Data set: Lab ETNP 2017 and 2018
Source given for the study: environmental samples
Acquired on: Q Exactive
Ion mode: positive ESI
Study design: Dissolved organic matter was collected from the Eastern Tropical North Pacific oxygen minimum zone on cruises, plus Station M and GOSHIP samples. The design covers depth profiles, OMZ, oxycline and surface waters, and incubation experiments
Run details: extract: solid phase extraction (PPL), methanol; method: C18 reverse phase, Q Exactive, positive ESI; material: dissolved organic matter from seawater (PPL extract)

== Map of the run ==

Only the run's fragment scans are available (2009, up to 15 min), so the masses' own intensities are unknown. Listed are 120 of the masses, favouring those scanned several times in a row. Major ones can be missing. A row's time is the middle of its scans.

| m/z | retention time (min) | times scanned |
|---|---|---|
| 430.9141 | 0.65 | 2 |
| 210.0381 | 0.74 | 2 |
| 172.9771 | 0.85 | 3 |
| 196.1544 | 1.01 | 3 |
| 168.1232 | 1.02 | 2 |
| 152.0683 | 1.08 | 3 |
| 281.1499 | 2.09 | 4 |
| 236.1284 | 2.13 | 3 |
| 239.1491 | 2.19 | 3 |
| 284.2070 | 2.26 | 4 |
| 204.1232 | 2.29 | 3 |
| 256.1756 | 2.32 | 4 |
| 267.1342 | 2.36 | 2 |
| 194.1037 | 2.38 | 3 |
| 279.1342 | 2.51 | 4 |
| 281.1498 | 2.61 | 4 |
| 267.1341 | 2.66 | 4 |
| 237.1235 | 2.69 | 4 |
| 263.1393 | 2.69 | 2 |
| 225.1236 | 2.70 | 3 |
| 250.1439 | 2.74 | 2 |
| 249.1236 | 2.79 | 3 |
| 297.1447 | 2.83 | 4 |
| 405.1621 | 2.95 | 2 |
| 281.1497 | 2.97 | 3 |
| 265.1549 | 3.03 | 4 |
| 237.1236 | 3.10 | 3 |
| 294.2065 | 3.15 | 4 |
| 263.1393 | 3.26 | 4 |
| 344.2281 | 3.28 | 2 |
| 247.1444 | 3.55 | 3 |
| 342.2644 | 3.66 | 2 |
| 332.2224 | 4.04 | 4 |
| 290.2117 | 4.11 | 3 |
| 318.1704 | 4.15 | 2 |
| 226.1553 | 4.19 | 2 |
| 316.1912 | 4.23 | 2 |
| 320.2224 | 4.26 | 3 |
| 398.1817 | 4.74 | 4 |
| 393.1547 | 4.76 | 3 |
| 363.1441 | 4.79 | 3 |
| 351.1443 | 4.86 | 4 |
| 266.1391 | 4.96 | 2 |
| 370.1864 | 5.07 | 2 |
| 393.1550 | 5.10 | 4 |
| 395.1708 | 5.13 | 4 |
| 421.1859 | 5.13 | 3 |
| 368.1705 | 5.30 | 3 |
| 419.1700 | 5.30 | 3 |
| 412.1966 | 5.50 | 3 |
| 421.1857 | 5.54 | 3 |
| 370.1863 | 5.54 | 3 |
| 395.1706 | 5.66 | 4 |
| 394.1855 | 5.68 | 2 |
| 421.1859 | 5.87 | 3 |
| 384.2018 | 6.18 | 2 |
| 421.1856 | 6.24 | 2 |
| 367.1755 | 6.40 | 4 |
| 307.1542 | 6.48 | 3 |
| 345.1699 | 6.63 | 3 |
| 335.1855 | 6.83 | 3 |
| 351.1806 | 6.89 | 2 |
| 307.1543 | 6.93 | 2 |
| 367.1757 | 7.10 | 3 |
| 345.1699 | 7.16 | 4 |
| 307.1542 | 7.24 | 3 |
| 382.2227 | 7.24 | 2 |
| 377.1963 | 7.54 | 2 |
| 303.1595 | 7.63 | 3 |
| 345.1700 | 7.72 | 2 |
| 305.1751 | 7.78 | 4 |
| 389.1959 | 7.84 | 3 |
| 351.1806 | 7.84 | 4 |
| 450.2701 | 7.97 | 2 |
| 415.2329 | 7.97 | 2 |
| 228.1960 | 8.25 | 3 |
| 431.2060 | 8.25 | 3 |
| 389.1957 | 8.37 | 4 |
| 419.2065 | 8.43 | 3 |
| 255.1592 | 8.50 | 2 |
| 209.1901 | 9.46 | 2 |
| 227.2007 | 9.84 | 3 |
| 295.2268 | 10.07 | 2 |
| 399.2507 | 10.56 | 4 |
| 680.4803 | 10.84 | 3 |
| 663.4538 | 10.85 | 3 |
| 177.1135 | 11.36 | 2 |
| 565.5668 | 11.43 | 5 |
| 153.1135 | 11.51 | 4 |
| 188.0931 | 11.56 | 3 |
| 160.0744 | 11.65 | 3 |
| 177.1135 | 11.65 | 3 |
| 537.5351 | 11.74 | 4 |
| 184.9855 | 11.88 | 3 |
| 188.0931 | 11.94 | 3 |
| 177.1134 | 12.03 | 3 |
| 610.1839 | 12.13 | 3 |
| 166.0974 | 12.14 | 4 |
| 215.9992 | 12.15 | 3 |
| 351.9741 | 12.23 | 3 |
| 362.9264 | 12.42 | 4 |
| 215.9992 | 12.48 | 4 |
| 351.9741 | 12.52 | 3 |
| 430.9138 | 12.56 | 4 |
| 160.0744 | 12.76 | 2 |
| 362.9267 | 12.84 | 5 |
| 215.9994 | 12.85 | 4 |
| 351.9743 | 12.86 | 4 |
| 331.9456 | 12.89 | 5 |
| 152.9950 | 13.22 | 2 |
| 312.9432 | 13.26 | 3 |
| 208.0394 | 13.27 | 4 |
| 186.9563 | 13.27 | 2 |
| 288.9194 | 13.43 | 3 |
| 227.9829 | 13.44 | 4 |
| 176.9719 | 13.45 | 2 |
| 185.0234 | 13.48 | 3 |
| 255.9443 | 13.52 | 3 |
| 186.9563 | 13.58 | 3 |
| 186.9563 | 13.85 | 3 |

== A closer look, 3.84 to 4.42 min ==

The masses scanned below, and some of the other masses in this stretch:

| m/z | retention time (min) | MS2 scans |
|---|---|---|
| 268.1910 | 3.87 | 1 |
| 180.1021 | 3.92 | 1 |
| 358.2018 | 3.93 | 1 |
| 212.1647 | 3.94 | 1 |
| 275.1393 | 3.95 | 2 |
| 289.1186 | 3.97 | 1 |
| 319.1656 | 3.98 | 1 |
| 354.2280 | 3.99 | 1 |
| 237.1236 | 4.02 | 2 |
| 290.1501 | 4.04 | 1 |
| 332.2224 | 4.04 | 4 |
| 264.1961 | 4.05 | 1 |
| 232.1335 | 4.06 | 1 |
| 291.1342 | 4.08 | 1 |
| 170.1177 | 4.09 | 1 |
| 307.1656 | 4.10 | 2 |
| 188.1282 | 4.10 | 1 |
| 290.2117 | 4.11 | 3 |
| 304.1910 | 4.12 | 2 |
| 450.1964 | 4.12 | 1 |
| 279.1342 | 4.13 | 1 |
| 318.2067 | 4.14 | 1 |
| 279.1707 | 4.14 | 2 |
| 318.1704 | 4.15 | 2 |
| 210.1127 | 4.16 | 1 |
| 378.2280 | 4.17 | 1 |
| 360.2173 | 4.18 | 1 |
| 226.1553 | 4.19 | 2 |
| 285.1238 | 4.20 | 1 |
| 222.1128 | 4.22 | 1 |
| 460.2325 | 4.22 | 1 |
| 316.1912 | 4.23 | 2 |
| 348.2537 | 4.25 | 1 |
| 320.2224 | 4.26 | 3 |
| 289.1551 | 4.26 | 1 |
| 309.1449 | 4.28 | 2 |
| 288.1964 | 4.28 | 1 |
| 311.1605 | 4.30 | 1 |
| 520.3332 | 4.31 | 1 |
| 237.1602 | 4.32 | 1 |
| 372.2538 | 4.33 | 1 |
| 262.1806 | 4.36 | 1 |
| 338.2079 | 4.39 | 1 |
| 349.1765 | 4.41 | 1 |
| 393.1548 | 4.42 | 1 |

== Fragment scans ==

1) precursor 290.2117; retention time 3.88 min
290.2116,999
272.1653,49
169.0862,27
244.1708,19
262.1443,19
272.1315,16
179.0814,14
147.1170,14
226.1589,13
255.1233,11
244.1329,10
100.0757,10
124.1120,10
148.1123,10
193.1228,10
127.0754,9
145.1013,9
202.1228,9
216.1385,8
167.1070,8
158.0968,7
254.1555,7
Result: The ion is C18H28NO2+. A better scan would help confirm this.

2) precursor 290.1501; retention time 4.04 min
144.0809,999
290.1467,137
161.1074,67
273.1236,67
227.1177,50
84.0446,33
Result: The ion is C15H20N3O3+.

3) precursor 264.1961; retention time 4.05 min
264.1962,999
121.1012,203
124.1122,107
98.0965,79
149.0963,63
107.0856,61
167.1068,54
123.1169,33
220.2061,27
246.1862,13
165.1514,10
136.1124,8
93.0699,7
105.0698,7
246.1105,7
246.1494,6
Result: The ion is C16H26NO2+.

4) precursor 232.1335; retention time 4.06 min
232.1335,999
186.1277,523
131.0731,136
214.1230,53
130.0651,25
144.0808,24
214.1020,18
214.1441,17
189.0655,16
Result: The ion is C14H18NO2+.

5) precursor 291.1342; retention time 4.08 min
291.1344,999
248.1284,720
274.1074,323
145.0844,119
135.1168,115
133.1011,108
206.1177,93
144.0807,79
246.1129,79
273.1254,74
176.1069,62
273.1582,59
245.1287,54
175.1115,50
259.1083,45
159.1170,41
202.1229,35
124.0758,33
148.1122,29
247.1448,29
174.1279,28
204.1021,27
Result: The ion is C15H19N2O4+.

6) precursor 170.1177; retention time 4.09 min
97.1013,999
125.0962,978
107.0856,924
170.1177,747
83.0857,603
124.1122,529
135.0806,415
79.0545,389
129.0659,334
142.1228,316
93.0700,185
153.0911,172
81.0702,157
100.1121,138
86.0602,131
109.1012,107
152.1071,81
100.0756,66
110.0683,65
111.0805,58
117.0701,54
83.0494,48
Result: The ion is C9H16NO2+.

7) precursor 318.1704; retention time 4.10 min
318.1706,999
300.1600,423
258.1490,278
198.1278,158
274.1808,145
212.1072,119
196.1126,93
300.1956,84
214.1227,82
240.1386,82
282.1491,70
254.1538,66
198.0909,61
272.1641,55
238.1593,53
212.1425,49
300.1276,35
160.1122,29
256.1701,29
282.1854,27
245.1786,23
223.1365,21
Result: The ion is C18H24NO4+.

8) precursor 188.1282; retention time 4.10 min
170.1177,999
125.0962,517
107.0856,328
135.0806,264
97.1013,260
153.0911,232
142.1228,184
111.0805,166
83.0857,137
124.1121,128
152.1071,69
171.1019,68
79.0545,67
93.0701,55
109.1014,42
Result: Tentatively 9-amino-9-oxononanoic acid, NC(=O)CCCCCCCC(=O)O (C9H17NO3, [M+H]+). Class: Fatty Acyls.
Possible structures for C9H17NO3 [M+H]+ (probability):
9-amino-9-oxononanoic acid, NC(=O)CCCCCCCC(=O)O (0.53)
8-amino-7-oxononanoic acid, CC(N)C(=O)CCCCCC(=O)O (0.07)
8-amino-2-methyl-8-oxooctanoic acid, CC(CCCCCC(N)=O)C(=O)O (0.05)
other (0.35)

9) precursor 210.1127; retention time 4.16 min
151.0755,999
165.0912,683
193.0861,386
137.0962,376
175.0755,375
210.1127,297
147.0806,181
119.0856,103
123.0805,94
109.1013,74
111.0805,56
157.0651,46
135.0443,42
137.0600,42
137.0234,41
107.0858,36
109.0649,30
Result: The ion is C11H16NO3+.

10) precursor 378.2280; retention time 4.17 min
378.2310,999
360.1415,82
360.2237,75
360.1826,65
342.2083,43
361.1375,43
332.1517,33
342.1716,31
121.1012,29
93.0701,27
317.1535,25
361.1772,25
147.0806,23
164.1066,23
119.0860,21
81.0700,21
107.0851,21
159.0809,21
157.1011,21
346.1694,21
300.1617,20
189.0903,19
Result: By mass alone: 157.1011 C12H13+, 121.1012 C9H13+, 119.0860 C9H11+, 93.0701 C7H9+, 81.0700 C6H9+.

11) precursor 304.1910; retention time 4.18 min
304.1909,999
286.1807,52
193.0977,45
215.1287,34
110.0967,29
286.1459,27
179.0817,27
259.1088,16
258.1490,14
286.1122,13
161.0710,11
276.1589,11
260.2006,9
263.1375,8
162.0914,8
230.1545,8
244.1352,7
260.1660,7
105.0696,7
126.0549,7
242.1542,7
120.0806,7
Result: The ion is C18H26NO3+. A better scan would help confirm this.

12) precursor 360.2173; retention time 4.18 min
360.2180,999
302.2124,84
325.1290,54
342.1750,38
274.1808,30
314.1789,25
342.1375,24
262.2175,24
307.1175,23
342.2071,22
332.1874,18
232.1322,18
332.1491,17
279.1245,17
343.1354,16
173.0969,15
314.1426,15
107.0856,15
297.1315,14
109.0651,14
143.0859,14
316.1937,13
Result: Tentative composition C21H30NO4+.

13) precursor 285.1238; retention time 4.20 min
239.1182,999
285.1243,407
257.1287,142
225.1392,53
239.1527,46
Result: C16H17N2O3+; most likely C16H16N2O3 as [M+H]+. No structure assigned.

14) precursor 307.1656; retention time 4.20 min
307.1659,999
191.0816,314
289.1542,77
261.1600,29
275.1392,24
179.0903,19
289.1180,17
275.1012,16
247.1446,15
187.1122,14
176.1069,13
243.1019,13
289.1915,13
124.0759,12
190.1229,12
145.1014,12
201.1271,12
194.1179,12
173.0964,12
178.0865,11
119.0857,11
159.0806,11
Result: Tentative composition C16H23N2O4+.

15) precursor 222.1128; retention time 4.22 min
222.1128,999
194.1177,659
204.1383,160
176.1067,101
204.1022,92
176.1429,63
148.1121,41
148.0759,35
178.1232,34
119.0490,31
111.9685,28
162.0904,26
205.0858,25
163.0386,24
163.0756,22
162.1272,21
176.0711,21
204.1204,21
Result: The ion is C12H16NO3+.

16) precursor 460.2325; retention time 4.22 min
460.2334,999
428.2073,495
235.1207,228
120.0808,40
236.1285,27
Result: Tentative formulas, best first: C25H34NO7+ 0.40. Mass differences fit CH4O to 428.2073. By mass alone: 120.0808 C8H10N+.

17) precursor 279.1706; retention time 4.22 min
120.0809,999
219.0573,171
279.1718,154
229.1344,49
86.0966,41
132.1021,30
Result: [M+H]+ of C15H22N2O3; a weak lead is H-Phe-Leu-OH, CC(C)CC(NC(=O)C(N)Cc1ccccc1)C(=O)O or something close to it.

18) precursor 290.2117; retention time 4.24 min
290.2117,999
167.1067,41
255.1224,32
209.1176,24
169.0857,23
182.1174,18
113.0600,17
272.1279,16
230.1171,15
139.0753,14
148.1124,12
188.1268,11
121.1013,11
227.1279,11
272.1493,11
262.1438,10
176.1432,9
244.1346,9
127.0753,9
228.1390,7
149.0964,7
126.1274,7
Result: The ion is C18H28NO2+. A better scan would help confirm this.

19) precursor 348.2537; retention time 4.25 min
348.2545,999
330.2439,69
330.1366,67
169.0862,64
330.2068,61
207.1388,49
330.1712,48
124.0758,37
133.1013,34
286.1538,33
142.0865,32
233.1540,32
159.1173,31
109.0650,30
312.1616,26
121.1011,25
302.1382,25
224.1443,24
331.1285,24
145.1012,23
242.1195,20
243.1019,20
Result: The ion is C21H34NO3+.

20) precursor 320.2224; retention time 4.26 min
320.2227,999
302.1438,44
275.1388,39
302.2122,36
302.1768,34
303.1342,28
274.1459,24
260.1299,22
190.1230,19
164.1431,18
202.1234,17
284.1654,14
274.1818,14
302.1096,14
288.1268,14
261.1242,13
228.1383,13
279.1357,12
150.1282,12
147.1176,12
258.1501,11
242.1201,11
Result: Tentative composition C19H30NO3+.

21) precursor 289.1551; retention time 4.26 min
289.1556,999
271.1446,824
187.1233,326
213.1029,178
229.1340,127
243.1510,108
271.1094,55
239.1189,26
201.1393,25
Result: The ion is C16H21N2O3+.

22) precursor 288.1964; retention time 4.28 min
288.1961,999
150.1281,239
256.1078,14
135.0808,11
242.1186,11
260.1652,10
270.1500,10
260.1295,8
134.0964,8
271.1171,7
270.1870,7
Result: The ion is C18H26NO2+.

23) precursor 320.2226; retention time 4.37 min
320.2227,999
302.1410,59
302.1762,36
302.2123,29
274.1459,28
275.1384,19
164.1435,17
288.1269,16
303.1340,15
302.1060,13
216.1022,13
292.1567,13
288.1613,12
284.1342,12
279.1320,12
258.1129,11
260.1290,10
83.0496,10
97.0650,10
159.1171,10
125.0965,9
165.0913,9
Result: Tentative composition C19H30NO3+.

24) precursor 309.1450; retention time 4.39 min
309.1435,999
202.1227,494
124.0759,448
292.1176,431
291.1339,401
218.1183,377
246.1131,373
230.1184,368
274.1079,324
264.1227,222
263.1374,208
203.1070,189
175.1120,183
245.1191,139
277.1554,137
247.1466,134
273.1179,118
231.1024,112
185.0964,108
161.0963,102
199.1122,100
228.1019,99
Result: The ion is C15H21N2O5+. A better scan would help confirm this.

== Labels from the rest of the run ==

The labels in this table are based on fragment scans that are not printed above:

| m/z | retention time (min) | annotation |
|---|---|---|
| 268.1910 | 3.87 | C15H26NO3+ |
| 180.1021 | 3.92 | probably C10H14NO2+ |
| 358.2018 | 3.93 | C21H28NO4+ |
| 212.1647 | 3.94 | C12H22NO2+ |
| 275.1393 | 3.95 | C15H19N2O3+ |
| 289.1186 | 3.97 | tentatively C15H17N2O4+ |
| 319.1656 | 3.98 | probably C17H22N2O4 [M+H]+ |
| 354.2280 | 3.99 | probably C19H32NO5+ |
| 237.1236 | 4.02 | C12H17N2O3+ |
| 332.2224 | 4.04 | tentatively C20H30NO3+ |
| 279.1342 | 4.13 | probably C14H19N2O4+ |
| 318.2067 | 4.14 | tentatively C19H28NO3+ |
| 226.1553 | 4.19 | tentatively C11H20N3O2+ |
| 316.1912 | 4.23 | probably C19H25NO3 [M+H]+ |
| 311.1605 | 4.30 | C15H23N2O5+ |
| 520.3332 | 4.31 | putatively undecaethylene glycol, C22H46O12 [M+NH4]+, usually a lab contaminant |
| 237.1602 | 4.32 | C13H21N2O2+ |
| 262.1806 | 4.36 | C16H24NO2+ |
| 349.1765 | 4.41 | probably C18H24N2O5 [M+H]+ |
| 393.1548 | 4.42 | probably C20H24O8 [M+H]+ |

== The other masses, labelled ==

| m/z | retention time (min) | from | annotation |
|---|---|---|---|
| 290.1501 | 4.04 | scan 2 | C15H20N3O3+ |
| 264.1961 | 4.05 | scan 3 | C16H26NO2+ |
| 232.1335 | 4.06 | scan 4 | C14H18NO2+ |
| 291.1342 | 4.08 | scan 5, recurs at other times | C15H19N2O4+ (perhaps background, or a peak's tail) |
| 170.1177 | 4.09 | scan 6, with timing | probably [M+H-H2O]+ of the molecule that gives 188.1282 (tentatively 9-amino-9-oxononanoic acid) |
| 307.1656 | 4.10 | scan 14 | tentatively C16H23N2O4+ |
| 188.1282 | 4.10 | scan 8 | tentatively 9-amino-9-oxononanoic acid, C9H17NO3 [M+H]+ |
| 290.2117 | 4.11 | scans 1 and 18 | probably C18H28NO2+ |
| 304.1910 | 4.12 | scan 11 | probably C18H26NO3+ |
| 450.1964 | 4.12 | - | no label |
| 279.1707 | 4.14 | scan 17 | tentatively H-Phe-Leu-OH or an isomer, C15H22N2O3 [M+H]+ |
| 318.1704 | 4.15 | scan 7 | C18H24NO4+ |
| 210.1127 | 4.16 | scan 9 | C11H16NO3+ |
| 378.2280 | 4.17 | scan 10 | no label |
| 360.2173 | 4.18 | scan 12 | tentatively C21H30NO4+ |
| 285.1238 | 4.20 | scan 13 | probably C16H16N2O3 [M+H]+ |
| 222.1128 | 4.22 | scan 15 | C12H16NO3+ |
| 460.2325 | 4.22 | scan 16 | no label |
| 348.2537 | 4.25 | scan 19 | C21H34NO3+ |
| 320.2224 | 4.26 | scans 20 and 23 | tentatively C19H30NO3+ |
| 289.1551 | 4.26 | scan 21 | C16H21N2O3+ |
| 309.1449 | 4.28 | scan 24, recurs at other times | probably C15H21N2O5+ (perhaps background, or a peak's tail) |
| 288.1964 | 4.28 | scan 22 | C18H26NO2+ |
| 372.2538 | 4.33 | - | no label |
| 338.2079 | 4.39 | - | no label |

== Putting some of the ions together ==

- At 4.10 min, 2 masses probably come from one molecule, tentatively 9-amino-9-oxononanoic acid (C9H17NO3): 188.1282 [M+H]+ and 170.1177 [M+H-H2O]+.